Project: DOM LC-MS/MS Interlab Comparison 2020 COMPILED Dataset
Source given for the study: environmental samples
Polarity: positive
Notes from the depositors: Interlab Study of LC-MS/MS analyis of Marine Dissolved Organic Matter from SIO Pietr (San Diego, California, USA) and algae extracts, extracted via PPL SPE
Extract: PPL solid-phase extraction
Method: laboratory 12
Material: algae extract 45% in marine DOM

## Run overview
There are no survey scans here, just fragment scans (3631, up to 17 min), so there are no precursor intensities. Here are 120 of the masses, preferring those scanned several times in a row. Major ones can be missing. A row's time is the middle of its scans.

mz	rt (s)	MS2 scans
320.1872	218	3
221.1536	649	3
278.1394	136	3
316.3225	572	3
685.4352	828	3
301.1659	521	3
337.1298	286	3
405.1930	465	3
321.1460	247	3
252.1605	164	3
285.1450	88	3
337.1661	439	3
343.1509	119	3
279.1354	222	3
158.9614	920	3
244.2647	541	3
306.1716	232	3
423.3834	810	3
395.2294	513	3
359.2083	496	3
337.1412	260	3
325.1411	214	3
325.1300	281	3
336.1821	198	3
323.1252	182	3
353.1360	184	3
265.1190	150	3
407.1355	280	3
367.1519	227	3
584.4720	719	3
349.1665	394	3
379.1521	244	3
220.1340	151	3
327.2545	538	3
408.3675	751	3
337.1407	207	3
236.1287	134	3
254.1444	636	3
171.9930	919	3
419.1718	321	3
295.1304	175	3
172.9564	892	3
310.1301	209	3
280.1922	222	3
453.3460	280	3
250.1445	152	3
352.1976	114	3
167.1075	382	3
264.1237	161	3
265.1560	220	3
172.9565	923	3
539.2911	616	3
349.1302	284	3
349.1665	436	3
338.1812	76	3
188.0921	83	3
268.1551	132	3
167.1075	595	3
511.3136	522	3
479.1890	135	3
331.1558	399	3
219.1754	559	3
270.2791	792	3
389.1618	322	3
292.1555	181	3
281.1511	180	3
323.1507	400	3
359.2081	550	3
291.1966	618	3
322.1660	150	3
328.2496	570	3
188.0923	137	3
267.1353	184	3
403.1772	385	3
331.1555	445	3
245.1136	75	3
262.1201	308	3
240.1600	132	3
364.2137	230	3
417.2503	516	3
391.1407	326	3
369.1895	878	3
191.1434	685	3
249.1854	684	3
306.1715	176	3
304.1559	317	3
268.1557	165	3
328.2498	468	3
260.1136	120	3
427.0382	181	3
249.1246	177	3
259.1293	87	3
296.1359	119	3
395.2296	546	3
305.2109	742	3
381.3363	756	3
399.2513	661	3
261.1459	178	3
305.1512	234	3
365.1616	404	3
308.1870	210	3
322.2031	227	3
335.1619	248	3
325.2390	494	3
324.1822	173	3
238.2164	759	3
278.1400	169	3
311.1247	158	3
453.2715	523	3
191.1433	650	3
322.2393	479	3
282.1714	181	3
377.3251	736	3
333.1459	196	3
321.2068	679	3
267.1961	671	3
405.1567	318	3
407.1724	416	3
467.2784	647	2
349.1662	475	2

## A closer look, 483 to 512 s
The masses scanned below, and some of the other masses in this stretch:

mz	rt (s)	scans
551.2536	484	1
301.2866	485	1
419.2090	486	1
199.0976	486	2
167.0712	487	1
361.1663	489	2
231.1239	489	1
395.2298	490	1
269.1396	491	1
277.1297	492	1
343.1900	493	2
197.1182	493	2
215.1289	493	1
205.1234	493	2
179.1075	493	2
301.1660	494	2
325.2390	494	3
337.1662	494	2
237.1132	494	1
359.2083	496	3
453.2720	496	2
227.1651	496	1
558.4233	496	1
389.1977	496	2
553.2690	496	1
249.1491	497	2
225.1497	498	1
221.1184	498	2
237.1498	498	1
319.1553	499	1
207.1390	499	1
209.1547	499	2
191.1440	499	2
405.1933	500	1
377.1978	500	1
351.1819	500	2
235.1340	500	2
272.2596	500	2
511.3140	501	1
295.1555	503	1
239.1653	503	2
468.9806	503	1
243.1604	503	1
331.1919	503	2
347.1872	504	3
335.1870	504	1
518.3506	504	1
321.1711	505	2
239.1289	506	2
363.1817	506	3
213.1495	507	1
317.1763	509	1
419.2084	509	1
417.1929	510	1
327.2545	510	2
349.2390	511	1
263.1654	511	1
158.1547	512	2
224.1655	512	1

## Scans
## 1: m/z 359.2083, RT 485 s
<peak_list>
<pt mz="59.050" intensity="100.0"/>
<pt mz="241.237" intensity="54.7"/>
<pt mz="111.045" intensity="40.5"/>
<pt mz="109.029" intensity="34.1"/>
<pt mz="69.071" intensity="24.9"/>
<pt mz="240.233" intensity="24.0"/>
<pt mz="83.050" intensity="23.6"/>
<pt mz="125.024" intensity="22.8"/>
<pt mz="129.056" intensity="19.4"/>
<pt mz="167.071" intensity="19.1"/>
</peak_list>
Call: Ion C18H31O7+, likely [M+H]+ of C18H30O7; structure open. Estimated probability 0.87.
Peak assignments:
- 167.071 C9H11O3+
- 129.056 C6H9O3+
- 125.024 C6H5O3+
- 111.045 C6H7O2+
- 109.029 C6H5O2+
- 83.050 C5H7O+
- 69.071 C5H9+
- 59.050 C3H7O+

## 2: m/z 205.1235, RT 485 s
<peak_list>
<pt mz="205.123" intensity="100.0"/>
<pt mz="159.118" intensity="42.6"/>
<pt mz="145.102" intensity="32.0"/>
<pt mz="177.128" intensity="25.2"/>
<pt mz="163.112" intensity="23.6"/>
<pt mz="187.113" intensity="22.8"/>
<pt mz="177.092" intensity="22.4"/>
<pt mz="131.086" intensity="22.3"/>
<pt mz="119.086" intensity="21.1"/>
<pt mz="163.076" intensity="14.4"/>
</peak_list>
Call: The ion is C13H17O2+. Estimated probability 1.00.
Peak assignments:
- 205.123 precursor
- 187.113 C13H15O+ (loss of H2O)
- 177.128 C12H17O+ (loss of CO)
- 177.092 C11H13O2+ (loss of C2H4)
- 163.112 C11H15O+ (loss of C2H2O)
- 163.076 C10H11O2+ (loss of C3H6)
- 159.118 C12H15+ (loss of CH2O2)
- 145.102 C11H13+ (loss of C2H4O2)
- 131.086 C10H11+ (loss of C3H6O2)
- 119.086 C9H11+ (loss of C4H6O2)

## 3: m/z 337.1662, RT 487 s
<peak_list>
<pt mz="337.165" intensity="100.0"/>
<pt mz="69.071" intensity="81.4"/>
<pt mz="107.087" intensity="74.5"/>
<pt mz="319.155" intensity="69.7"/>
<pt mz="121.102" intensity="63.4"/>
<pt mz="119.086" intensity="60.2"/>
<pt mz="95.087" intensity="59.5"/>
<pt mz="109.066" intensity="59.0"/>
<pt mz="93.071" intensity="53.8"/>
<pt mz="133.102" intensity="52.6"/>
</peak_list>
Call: The ion is C18H25O6+. Estimated probability 1.00.
Peak assignments:
- 337.165 precursor
- 319.155 C18H23O5+ (loss of H2O)
- 119.086 C9H11+
- 109.066 C7H9O+
- 107.087 C8H11+
- 95.087 C7H11+
- 93.071 C7H9+
- 69.071 C5H9+

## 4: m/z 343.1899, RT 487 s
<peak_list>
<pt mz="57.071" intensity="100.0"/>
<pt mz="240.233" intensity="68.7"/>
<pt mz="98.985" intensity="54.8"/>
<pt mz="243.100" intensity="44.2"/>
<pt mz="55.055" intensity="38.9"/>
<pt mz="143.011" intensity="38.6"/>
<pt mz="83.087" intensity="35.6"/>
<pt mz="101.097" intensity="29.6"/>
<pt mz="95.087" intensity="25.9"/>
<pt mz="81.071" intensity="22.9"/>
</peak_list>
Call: The ion is C21H27O4+. Possibly formed in the source. Estimated probability 0.94.
Peak assignments:
- 101.097 C6H13O+
- 95.087 C7H11+
- 83.087 C6H11+
- 81.071 C6H9+
- 57.071 C4H9+
- 55.055 C4H7+

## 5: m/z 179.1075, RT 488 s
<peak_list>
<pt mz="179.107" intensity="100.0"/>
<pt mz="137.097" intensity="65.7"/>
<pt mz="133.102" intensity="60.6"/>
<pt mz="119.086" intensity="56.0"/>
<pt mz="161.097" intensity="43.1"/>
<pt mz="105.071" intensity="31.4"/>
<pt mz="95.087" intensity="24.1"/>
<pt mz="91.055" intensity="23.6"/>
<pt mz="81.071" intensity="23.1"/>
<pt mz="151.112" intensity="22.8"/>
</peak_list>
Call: The ion is C11H15O2+. Estimated probability 1.00.
Peak assignments:
- 179.107 precursor
- 161.097 C11H13O+ (loss of H2O)
- 151.112 C10H15O+ (loss of CO)
- 137.097 C9H13O+ (loss of C2H2O)
- 119.086 C9H11+ (loss of C2H4O2)
- 105.071 C8H9+ (loss of C3H6O2)
- 95.087 C7H11+ (loss of C4H4O2)
- 91.055 C7H7+ (loss of C4H8O2)
- 81.071 C6H9+ (loss of C5H6O2)

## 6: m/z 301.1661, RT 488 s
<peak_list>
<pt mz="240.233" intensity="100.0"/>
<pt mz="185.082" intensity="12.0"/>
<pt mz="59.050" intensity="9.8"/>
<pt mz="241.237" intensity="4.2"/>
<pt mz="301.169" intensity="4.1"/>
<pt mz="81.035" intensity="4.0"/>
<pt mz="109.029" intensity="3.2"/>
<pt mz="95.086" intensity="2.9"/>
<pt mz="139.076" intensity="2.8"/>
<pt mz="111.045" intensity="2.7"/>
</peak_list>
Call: Tentative composition C15H25O6+. Some main peaks are unassigned, so the spectrum may be mixed.

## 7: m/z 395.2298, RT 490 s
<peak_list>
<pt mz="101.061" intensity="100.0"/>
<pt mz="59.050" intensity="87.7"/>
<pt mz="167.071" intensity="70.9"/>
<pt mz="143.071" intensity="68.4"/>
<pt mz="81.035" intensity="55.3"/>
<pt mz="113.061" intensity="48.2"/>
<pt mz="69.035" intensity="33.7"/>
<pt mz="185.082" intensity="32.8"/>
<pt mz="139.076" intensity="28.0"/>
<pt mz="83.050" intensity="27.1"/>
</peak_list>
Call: Tentative composition C18H35O9+. Estimated probability 0.59.
Peak assignments:
- 185.082 C9H13O4+
- 167.071 C9H11O3+
- 143.071 C7H11O3+
- 139.076 C8H11O2+
- 113.061 C6H9O2+
- 101.061 C5H9O2+
- 83.050 C5H7O+
- 81.035 C5H5O+
- 69.035 C4H5O+
- 59.050 C3H7O+

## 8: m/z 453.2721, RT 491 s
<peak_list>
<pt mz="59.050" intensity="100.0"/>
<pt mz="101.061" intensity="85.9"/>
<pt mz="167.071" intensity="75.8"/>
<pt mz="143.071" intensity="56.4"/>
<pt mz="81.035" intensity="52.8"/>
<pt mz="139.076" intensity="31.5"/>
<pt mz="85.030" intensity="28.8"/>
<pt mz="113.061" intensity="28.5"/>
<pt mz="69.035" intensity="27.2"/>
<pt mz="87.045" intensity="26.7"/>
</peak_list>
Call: Ion C21H41O10+, likely [M+H]+ of C21H40O10; structure open. Estimated probability 0.75.
Peak assignments:
- 167.071 C9H11O3+
- 143.071 C7H11O3+
- 139.076 C8H11O2+
- 113.061 C6H9O2+
- 101.061 C5H9O2+
- 87.045 C4H7O2+
- 85.030 C4H5O2+
- 81.035 C5H5O+
- 69.035 C4H5O+
- 59.050 C3H7O+

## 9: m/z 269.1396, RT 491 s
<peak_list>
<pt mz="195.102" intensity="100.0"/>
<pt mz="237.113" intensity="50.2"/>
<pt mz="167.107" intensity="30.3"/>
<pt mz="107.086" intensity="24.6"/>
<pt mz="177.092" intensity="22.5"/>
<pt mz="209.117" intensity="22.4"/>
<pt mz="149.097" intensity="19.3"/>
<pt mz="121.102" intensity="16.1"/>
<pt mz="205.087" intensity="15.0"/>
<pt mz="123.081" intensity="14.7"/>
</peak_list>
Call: Ion C14H21O5+, likely [M+H]+ of C14H20O5; structure open. Estimated probability 0.95.
Peak assignments:
- 237.113 C13H17O4+ (loss of CH4O)
- 205.087 C12H13O3+
- 195.102 C11H15O3+ (loss of C3H6O2)
- 177.092 C11H13O2+ (loss of C3H8O3)
- 167.107 C10H15O2+
- 149.097 C10H13O+
- 107.086 C8H11+

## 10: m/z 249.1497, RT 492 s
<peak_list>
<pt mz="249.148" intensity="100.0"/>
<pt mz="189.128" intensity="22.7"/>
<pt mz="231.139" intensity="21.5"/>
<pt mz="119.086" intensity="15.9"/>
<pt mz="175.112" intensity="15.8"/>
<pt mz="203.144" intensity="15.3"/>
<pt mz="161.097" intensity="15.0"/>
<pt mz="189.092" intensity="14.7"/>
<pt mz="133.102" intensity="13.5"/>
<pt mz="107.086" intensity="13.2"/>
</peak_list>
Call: The ion is C15H21O3+. Estimated probability 1.00.
Peak assignments:
- 249.148 precursor
- 231.139 C15H19O2+ (loss of H2O)
- 203.144 C14H19O+ (loss of CH2O2)
- 189.128 C13H17O+ (loss of C2H4O2)
- 189.092 C12H13O2+ (loss of C3H8O)
- 175.112 C12H15O+ (loss of C3H6O2)
- 161.097 C11H13O+ (loss of C4H8O2)
- 119.086 C9H11+
- 107.086 C8H11+

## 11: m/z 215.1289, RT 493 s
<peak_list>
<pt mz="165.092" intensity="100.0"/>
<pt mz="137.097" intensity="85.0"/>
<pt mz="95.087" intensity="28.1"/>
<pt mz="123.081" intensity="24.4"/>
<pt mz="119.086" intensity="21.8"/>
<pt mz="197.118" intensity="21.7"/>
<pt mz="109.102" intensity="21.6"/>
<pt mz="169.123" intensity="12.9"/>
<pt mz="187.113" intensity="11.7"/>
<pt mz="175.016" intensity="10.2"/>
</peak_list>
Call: Ion C11H19O4+, likely [M+H]+ of C11H18O4; structure open. Estimated probability 0.99.
Peak assignments:
- 197.118 C11H17O3+ (loss of H2O)
- 169.123 C10H17O2+ (loss of CH2O2)
- 165.092 C10H13O2+
- 137.097 C9H13O+ (loss of C2H6O3)
- 119.086 C9H11+
- 109.102 C8H13+
- 95.087 C7H11+

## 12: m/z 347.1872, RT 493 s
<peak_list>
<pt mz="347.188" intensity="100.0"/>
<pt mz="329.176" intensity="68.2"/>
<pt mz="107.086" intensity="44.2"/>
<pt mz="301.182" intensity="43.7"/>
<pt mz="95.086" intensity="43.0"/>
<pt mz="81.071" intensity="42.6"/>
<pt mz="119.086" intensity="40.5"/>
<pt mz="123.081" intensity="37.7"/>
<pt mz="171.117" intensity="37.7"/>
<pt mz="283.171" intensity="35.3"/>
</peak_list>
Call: The ion is C20H27O5+. Estimated probability 1.00.
Peak assignments:
- 347.188 precursor
- 329.176 C20H25O4+ (loss of H2O)
- 301.182 C19H25O3+ (loss of CH2O2)
- 283.171 C19H23O2+ (loss of CH2O2 + H2O)
- 171.117 C13H15+
- 119.086 C9H11+
- 107.086 C8H11+
- 95.086 C7H11+
- 81.071 C6H9+

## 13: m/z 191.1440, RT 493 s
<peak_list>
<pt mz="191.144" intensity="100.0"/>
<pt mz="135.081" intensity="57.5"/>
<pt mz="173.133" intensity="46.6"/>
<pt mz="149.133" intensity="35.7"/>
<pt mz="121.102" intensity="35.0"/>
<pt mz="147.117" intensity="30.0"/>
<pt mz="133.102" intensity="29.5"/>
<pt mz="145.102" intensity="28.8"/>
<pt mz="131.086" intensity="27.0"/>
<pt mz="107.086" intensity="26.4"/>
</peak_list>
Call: The ion is C13H19O+. Estimated probability 1.00.
Peak assignments:
- 191.144 precursor
- 173.133 C13H17+ (loss of H2O)
- 149.133 C11H17+ (loss of C2H2O)
- 147.117 C11H15+ (loss of C2H4O)
- 145.102 C11H13+ (loss of C2H6O)
- 131.086 C10H11+ (loss of C3H8O)
- 107.086 C8H11+ (loss of C5H8O)

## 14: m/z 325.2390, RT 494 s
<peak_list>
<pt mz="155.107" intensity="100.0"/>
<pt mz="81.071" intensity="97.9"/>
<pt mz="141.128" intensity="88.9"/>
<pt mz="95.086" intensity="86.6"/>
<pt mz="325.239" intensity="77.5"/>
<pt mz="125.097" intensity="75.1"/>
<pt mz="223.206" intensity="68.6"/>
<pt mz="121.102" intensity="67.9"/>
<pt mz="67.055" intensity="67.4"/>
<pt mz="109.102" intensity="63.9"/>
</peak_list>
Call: A weak lead: MG 16:2;O, C19H34O5, [M+H-H2O]+. Estimated probability 0.50.
Peak assignments:
- 325.239 precursor
- 223.206 C15H27O+
- 155.107 C9H15O2+
- 141.128 C9H17O+
- 125.097 C8H13O+
- 109.102 C8H13+
- 95.086 C7H11+
- 81.071 C6H9+
- 67.055 C5H7+

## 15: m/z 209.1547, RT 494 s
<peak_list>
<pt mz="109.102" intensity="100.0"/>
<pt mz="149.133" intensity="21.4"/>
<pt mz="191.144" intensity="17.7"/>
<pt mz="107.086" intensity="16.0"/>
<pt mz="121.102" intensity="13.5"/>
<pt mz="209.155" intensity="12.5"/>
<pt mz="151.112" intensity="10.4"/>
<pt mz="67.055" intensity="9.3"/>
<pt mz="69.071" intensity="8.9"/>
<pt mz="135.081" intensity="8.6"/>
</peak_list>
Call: The ion is C13H21O2+. Estimated probability 1.00.
Peak assignments:
- 209.155 precursor
- 191.144 C13H19O+ (loss of H2O)
- 151.112 C10H15O+ (loss of C3H6O)
- 149.133 C11H17+ (loss of C2H4O2)
- 109.102 C8H13+
- 107.086 C8H11+
- 69.071 C5H9+
- 67.055 C5H7+

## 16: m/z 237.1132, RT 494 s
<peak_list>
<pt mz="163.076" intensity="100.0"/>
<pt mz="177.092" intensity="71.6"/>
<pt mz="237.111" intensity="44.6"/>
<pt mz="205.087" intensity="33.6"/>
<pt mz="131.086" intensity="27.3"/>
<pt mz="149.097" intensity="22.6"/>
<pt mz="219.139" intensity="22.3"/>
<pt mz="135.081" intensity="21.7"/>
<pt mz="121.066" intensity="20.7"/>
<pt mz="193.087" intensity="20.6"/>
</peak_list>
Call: The ion is C13H17O4+. Estimated probability 1.00.
Peak assignments:
- 237.111 precursor
- 205.087 C12H13O3+ (loss of CH4O)
- 193.087 C11H13O3+ (loss of C2H4O)
- 177.092 C11H13O2+ (loss of C2H4O2)
- 163.076 C10H11O2+ (loss of C3H6O2)
- 149.097 C10H13O+ (loss of C3H4O3)
- 131.086 C10H11+
- 121.066 C8H9O+

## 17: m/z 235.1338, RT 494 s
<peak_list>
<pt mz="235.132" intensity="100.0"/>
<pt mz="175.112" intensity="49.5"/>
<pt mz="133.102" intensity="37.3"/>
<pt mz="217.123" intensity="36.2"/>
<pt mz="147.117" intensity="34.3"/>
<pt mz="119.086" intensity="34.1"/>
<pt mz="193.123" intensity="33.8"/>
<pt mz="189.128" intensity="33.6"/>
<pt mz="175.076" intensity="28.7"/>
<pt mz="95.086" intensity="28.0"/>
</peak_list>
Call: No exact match. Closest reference: Dihydroartemisinin, CC1CCC2C(C)C(O)OC3OC4(C)CCC1C32OO4 ([M+H-2H2O]+ 249.1485), shifted by -14.0157 (-CH2). Ion formula C14H19O3+. Treat the relationship as a lead only.
Peak assignments:
- 235.132 precursor
- 217.123 C14H17O2+ (loss of H2O)
- 189.128 C13H17O+ (loss of CH2O2)
- 175.112 C12H15O+ (loss of C2H4O2)
- 147.117 C11H15+ (loss of C3H4O3)
- 119.086 C9H11+
- 95.086 C7H11+

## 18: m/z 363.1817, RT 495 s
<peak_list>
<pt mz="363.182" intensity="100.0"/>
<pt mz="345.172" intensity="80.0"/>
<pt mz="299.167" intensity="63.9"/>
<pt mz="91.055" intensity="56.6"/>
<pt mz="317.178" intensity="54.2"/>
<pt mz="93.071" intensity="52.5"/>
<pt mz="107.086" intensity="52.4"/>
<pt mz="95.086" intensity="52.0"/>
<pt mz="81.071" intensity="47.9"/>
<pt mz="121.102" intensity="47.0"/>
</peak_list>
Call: Ion C20H27O6+, likely [M+H]+ of C20H26O6; structure open. Estimated probability 0.86.
Peak assignments:
- 363.182 precursor
- 345.172 C20H25O5+ (loss of H2O)
- 317.178 C19H25O4+ (loss of CH2O2)
- 299.167 C19H23O3+ (loss of CH2O2 + H2O)
- 107.086 C8H11+
- 95.086 C7H11+
- 93.071 C7H9+
- 91.055 C7H7+
- 81.071 C6H9+

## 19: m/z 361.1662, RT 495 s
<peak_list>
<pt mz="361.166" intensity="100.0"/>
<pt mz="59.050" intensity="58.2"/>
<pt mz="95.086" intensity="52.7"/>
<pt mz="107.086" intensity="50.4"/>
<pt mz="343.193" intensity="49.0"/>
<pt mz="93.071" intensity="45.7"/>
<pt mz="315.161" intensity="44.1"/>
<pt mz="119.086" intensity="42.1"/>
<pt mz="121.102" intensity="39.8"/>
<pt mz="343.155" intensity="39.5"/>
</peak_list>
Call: The ion is C20H25O6+. Estimated probability 1.00.
Peak assignments:
- 361.166 precursor
- 343.155 C20H23O5+ (loss of H2O)
- 315.161 C19H23O4+ (loss of CH2O2)
- 119.086 C9H11+
- 107.086 C8H11+
- 95.086 C7H11+
- 93.071 C7H9+
- 59.050 C3H7O+

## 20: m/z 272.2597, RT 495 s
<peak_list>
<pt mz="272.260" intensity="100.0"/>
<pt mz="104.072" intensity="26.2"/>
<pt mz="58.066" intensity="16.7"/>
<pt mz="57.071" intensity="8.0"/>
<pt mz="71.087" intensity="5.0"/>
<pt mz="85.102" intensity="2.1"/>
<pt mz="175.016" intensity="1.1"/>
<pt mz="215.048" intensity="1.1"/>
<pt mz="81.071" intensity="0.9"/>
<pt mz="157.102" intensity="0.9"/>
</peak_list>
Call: Ion C16H34NO2+, likely [M+H]+ of C16H33NO2; structure open. Estimated probability 0.89. Likely class: Carboxylic acids and derivatives.
Peak assignments:
- 272.260 precursor
- 104.072 C4H10NO2+
- 85.102 C6H13+
- 71.087 C5H11+
- 58.066 C3H8N+
- 57.071 C4H9+
Possible structures for C16H33NO2 [M+H]+ (probability):
- 0.48 2-(Dodecyldimethylammonio)acetate, CCCCCCCCCCCC[N+](C)(C)CC(=O)[O-]
- 0.52 other

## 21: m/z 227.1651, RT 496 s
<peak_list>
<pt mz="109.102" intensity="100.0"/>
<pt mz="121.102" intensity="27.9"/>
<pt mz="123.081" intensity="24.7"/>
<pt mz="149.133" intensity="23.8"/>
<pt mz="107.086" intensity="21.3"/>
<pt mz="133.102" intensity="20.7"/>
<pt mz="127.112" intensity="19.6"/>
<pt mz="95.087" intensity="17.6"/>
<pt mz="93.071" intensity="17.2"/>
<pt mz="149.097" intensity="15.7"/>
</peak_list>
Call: Ion C13H23O3+, likely [M+H]+ of C13H22O3; structure open. Estimated probability 0.87.
Peak assignments:
- 149.133 C11H17+ (loss of C2H6O3)
- 149.097 C10H13O+
- 127.112 C8H15O+
- 109.102 C8H13+
- 107.086 C8H11+
- 95.087 C7H11+
- 93.071 C7H9+

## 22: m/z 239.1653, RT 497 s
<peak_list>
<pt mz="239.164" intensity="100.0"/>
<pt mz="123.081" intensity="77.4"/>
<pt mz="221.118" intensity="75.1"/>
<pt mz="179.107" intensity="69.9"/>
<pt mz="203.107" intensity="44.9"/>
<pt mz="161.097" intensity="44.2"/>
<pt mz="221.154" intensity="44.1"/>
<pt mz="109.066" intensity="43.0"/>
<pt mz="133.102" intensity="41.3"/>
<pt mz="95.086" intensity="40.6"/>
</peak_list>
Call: The ion is C14H23O3+. Estimated probability 0.99.
Peak assignments:
- 239.164 precursor
- 221.154 C14H21O2+ (loss of H2O)
- 179.107 C11H15O2+ (loss of C3H8O)
- 161.097 C11H13O+
- 109.066 C7H9O+
- 95.086 C7H11+

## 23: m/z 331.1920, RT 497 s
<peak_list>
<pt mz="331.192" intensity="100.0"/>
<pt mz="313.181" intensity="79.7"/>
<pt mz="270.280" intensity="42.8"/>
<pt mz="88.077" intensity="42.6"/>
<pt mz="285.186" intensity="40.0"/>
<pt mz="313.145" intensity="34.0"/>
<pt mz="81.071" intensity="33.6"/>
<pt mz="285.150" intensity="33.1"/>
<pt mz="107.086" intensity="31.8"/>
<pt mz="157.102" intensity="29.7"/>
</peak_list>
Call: Ion C20H27O4+, likely [M+H]+ of C20H26O4; structure open. Estimated probability 0.76.
Peak assignments:
- 331.192 precursor
- 313.181 C20H25O3+ (loss of H2O)
- 285.186 C19H25O2+ (loss of CH2O2)
- 285.150 C18H21O3+ (loss of C2H6O)
- 157.102 C12H13+
- 107.086 C8H11+
- 81.071 C6H9+

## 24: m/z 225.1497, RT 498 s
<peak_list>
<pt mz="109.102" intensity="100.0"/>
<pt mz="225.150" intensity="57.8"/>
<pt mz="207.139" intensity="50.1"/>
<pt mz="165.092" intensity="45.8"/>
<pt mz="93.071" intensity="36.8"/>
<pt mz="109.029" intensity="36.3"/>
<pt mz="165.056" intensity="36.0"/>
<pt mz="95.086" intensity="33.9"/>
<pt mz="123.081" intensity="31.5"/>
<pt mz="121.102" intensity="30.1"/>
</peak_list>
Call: The ion is C13H21O3+. Estimated probability 1.00.
Peak assignments:
- 225.150 precursor
- 207.139 C13H19O2+ (loss of H2O)
- 165.092 C10H13O2+ (loss of C3H8O)
- 109.102 C8H13+
- 109.029 C6H5O2+
- 95.086 C7H11+
- 93.071 C7H9+

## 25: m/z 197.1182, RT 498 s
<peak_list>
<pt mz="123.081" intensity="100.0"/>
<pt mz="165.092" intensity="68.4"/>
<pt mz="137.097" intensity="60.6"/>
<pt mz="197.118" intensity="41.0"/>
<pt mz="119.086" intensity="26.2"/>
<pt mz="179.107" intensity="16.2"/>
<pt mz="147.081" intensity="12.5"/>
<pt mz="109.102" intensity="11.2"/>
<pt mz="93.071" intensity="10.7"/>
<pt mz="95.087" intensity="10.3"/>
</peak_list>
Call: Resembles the [M+H]+ spectrum of Methyl jasmonate (CCC=CCC1C(=O)CCC1CC(=O)OC, m/z 225.1485); the precursor differs by -C2H4. Ion C11H17O3+, neutral C11H16O3. The formula is firmer than the structure.
Peak assignments:
- 197.118 precursor
- 179.107 C11H15O2+ (loss of H2O)
- 165.092 C10H13O2+ (loss of CH4O)
- 147.081 C10H11O+
- 137.097 C9H13O+ (loss of C2H4O2)
- 119.086 C9H11+ (loss of C2H6O3)
- 109.102 C8H13+ (loss of C3H4O3)
- 95.087 C7H11+
- 93.071 C7H9+

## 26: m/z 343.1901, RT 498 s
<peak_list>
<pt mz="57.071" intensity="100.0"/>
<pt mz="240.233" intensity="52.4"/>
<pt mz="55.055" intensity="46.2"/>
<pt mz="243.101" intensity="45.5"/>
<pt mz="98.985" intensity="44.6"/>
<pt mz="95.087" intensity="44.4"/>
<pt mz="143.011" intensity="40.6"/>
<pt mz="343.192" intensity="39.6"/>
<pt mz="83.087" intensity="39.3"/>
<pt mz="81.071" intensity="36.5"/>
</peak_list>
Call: Tentative composition C14H32O7P+. Estimated probability 0.70.
Peak assignments:
- 343.192 precursor
- 243.101 C8H20O6P+
- 143.011 C2H8O5P+
- 98.985 H4O4P+
- 95.087 C7H11+
- 83.087 C6H11+
- 81.071 C6H9+
- 57.071 C4H9+
- 55.055 C4H7+
Possible structures for C14H31O7P [M+H]+ (probability):
- 0.27 bis(2-butoxyethyl) 2-hydroxyethyl phosphate, CCCCOCCOP(=O)(OCCO)OCCOCCCC
- 0.73 other

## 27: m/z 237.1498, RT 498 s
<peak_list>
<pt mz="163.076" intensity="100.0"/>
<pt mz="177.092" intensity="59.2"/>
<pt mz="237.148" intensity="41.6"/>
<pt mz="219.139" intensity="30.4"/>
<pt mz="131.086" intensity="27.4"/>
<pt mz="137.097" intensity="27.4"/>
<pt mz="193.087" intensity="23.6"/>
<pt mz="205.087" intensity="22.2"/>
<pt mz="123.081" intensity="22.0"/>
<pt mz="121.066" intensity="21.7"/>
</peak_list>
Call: Ion C14H21O3+, likely [M+H]+ of C14H20O3; structure open. Estimated probability 0.82.
Peak assignments:
- 237.148 precursor
- 219.139 C14H19O2+ (loss of H2O)
- 193.087 C11H13O3+ (loss of C3H8)
- 177.092 C11H13O2+ (loss of C3H8O)
- 163.076 C10H11O2+ (loss of C4H10O)
- 137.097 C9H13O+
- 131.086 C10H11+
- 121.066 C8H9O+

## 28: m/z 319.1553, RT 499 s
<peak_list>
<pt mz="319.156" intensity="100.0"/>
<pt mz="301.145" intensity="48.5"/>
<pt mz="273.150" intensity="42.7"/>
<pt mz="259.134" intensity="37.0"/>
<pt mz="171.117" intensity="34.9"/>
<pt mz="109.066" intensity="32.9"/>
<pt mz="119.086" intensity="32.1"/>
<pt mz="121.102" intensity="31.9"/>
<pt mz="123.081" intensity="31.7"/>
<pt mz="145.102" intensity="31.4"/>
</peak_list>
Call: The ion is C18H23O5+. Estimated probability 0.99.
Peak assignments:
- 319.156 precursor
- 301.145 C18H21O4+ (loss of H2O)
- 273.150 C17H21O3+ (loss of CH2O2)
- 259.134 C16H19O3+ (loss of C2H4O2)
- 171.117 C13H15+
- 145.102 C11H13+
- 119.086 C9H11+
- 109.066 C7H9O+

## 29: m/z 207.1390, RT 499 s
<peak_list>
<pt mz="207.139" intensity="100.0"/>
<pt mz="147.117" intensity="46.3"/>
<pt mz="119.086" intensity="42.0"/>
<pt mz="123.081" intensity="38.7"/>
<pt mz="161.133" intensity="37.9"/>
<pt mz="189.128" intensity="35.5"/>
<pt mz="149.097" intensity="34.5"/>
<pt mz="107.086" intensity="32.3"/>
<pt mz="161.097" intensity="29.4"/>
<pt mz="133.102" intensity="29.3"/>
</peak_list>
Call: The ion is C13H19O2+. Estimated probability 1.00.
Peak assignments:
- 207.139 precursor
- 189.128 C13H17O+ (loss of H2O)
- 161.133 C12H17+ (loss of CH2O2)
- 161.097 C11H13O+ (loss of C2H6O)
- 149.097 C10H13O+ (loss of C3H6O)
- 147.117 C11H15+ (loss of C2H4O2)
- 119.086 C9H11+ (loss of C4H8O2)
- 107.086 C8H11+

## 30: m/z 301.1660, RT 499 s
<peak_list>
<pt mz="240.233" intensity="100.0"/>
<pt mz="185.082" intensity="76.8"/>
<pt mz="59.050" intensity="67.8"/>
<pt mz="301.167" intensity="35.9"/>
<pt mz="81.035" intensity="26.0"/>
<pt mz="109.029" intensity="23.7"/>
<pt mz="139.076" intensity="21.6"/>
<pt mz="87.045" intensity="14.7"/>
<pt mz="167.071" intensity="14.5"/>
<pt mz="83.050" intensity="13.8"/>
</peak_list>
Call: Tentative composition C15H25O6+. Estimated probability 0.55.
Peak assignments:
- 301.167 precursor
- 185.082 C9H13O4+
- 167.071 C9H11O3+
- 139.076 C8H11O2+
- 109.029 C6H5O2+
- 87.045 C4H7O2+
- 83.050 C5H7O+
- 81.035 C5H5O+
- 59.050 C3H7O+

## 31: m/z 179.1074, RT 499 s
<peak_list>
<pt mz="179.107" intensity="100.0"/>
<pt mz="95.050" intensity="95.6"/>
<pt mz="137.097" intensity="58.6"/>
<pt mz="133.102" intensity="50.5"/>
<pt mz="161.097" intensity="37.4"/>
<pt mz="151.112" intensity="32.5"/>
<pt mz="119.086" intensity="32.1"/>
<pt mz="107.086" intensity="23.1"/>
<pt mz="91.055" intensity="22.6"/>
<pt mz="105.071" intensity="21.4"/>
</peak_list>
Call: The ion is C11H15O2+. Estimated probability 1.00.
Peak assignments:
- 179.107 precursor
- 161.097 C11H13O+ (loss of H2O)
- 151.112 C10H15O+ (loss of CO)
- 137.097 C9H13O+ (loss of C2H2O)
- 119.086 C9H11+ (loss of C2H4O2)
- 107.086 C8H11+ (loss of C3H4O2)
- 105.071 C8H9+ (loss of C3H6O2)
- 95.050 C6H7O+ (loss of C5H8O)
- 91.055 C7H7+ (loss of C4H8O2)

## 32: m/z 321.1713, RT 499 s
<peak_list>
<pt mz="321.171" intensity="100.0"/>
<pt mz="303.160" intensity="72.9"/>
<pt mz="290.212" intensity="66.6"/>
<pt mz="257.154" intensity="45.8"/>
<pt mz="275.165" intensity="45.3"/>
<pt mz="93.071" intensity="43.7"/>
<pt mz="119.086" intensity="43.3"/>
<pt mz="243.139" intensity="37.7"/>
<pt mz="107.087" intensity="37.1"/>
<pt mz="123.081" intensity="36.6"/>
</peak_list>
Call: Ion C18H25O5+, likely [M+H]+ of C18H24O5; structure open. Estimated probability 0.84.
Peak assignments:
- 321.171 precursor
- 303.160 C18H23O4+ (loss of H2O)
- 275.165 C17H23O3+ (loss of CH2O2)
- 257.154 C17H21O2+ (loss of CH2O2 + H2O)
- 243.139 C16H19O2+ (loss of C2H6O3)
- 119.086 C9H11+
- 107.087 C8H11+
- 93.071 C7H9+

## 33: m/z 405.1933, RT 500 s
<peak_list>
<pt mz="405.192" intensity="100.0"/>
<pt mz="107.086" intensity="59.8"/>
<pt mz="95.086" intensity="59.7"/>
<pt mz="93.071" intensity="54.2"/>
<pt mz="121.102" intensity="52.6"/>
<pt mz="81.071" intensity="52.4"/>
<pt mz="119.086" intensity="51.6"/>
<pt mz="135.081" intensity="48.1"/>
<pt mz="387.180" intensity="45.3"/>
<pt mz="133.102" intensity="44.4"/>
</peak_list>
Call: Ion C22H29O7+, likely [M+H]+ of C22H28O7; structure open. Estimated probability 0.84.
Peak assignments:
- 405.192 precursor
- 119.086 C9H11+
- 107.086 C8H11+
- 95.086 C7H11+
- 93.071 C7H9+
- 81.071 C6H9+

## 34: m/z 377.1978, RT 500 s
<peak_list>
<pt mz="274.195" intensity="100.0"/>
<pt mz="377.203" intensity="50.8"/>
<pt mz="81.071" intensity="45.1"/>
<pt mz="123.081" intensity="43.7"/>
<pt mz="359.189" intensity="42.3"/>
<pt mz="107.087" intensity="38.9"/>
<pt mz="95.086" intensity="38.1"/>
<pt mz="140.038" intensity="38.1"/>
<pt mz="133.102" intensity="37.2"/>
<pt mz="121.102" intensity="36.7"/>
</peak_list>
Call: Ranked ion formulas (unconfirmed): C21H29O6+, score 0.86. If right, neutral C21H28O6, [M+H]+. Under C21H29O6+: assigned ions: 359.189 C21H27O5+, 107.087 C8H11+, 95.086 C7H11+, 81.071 C6H9+. Mass differences fit H2O to 359.189.

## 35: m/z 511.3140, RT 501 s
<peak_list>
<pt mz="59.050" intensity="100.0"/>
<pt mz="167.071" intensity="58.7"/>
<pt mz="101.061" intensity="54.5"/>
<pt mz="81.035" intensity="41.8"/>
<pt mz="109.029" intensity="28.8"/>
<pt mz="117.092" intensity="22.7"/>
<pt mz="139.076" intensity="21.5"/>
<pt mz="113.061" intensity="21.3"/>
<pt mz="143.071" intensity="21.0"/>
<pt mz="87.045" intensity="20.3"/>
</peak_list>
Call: Tentative composition C24H47O11+. Estimated probability 0.58.
Peak assignments:
- 167.071 C9H11O3+
- 143.071 C7H11O3+
- 139.076 C8H11O2+
- 117.092 C6H13O2+
- 113.061 C6H9O2+
- 109.029 C6H5O2+
- 101.061 C5H9O2+
- 87.045 C4H7O2+
- 81.035 C5H5O+
- 59.050 C3H7O+

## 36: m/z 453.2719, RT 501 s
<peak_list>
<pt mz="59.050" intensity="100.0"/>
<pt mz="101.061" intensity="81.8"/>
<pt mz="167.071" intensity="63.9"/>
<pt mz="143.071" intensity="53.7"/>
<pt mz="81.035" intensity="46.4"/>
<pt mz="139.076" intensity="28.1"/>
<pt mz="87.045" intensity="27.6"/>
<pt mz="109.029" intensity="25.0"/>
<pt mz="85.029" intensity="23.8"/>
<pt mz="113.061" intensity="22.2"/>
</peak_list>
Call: Ion C21H41O10+, likely [M+H]+ of C21H40O10; structure open. Estimated probability 0.76.
Peak assignments:
- 167.071 C9H11O3+
- 143.071 C7H11O3+
- 139.076 C8H11O2+
- 113.061 C6H9O2+
- 109.029 C6H5O2+
- 101.061 C5H9O2+
- 87.045 C4H7O2+
- 85.029 C4H5O2+
- 81.035 C5H5O+
- 59.050 C3H7O+

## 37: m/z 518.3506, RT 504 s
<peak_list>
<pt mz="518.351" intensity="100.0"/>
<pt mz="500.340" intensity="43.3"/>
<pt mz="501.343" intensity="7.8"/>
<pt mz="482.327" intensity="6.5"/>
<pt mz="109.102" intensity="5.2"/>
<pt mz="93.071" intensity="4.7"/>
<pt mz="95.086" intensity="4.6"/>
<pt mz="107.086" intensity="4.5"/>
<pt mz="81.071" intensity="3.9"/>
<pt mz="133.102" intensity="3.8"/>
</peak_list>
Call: Tentative composition C30H48NO6+. Estimated probability 0.86.
Peak assignments:
- 518.351 precursor
- 500.340 C30H46NO5+ (loss of H2O)
- 482.327 C30H44NO4+ (loss of 2 H2O)
- 109.102 C8H13+
- 107.086 C8H11+
- 95.086 C7H11+
- 93.071 C7H9+
- 81.071 C6H9+

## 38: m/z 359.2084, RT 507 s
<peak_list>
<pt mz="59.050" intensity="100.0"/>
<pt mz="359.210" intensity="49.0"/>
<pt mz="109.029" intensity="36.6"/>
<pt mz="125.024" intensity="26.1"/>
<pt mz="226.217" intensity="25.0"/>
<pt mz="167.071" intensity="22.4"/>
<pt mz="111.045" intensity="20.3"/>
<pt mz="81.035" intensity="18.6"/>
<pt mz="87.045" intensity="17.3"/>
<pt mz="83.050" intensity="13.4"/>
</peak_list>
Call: Ion C18H31O7+, likely [M+H]+ of C18H30O7; structure open. Estimated probability 0.79.
Peak assignments:
- 359.210 precursor
- 167.071 C9H11O3+
- 125.024 C6H5O3+
- 111.045 C6H7O2+
- 109.029 C6H5O2+
- 87.045 C4H7O2+
- 83.050 C5H7O+
- 81.035 C5H5O+
- 59.050 C3H7O+

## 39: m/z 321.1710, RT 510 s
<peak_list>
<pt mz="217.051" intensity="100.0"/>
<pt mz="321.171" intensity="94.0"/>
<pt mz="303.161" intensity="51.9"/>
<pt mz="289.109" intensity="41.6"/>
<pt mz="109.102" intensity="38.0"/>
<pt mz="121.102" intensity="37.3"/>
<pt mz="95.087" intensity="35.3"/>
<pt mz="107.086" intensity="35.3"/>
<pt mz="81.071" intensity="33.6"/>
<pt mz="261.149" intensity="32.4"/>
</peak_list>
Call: Ion C18H25O5+, likely [M+H]+ of C18H24O5; structure open. Estimated probability 0.79.
Peak assignments:
- 321.171 precursor
- 303.161 C18H23O4+ (loss of H2O)
- 261.149 C16H21O3+ (loss of C2H4O2)
- 109.102 C8H13+
- 107.086 C8H11+
- 95.087 C7H11+
- 81.071 C6H9+

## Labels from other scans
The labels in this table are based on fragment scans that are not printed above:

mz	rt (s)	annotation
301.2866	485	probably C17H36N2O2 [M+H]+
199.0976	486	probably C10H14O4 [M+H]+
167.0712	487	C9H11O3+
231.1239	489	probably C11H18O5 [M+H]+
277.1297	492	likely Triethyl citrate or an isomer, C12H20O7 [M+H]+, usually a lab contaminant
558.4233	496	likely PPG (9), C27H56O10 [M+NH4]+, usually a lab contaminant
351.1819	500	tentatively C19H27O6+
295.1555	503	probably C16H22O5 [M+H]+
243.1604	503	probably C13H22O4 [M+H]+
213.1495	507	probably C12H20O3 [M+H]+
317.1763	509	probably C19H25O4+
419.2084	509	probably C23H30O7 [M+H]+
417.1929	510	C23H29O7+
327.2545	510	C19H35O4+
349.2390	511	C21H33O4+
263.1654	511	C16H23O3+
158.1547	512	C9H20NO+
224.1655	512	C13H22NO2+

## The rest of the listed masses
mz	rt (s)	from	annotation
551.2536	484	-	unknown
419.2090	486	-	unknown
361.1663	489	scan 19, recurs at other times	C20H25O6+ (perhaps background, or a peak's tail)
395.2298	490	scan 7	tentatively C18H35O9+
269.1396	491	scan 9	probably C14H20O5 [M+H]+
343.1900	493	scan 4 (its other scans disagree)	probably C21H27O4+
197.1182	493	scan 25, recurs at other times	probably C11H16O3 [M+H]+ (perhaps background, or a peak's tail)
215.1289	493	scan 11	probably C11H18O4 [M+H]+
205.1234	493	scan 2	C13H17O2+
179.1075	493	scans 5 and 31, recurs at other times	C11H15O2+ (perhaps background, or a peak's tail)
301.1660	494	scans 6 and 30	tentatively C15H25O6+ (the spectrum may be mixed)
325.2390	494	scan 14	tentatively MG 16:2;O, C19H34O5 [M+H-H2O]+
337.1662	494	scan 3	C18H25O6+
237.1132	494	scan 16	C13H17O4+
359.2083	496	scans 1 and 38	probably C18H30O7 [M+H]+
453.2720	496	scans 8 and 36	probably C21H40O10 [M+H]+
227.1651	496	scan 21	probably C13H22O3 [M+H]+
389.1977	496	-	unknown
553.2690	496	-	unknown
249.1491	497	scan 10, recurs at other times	C15H21O3+ (perhaps background, or a peak's tail)
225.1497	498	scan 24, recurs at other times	C13H21O3+ (perhaps background, or a peak's tail)
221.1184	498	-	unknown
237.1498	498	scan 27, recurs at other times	probably C14H20O3 [M+H]+ (perhaps background, or a peak's tail)
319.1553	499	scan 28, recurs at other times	C18H23O5+ (perhaps background, or a peak's tail)
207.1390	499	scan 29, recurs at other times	C13H19O2+ (perhaps background, or a peak's tail)
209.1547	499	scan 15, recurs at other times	C13H21O2+ (perhaps background, or a peak's tail)
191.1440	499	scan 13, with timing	probably [M+H-2H2O]+ of the molecule that gives 227.1651 (C13H22O3)
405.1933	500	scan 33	probably C22H28O7 [M+H]+
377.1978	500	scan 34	unknown
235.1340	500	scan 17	C14H19O3+
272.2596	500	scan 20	probably C16H33NO2 [M+H]+
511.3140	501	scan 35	tentatively C24H47O11+
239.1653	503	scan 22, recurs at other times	C14H23O3+ (perhaps background, or a peak's tail)
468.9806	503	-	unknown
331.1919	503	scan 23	probably C20H26O4 [M+H]+
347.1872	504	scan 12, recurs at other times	C20H27O5+ (perhaps background, or a peak's tail)
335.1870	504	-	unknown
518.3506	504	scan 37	tentatively C30H48NO6+
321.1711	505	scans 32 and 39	probably C18H24O5 [M+H]+
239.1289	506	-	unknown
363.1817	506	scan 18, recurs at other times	probably C20H26O6 [M+H]+ (perhaps background, or a peak's tail)

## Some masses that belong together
- At 496 s, 2 masses probably come from one molecule, C13H22O3: 227.1651 [M+H]+ and 191.1440 [M+H-2H2O]+.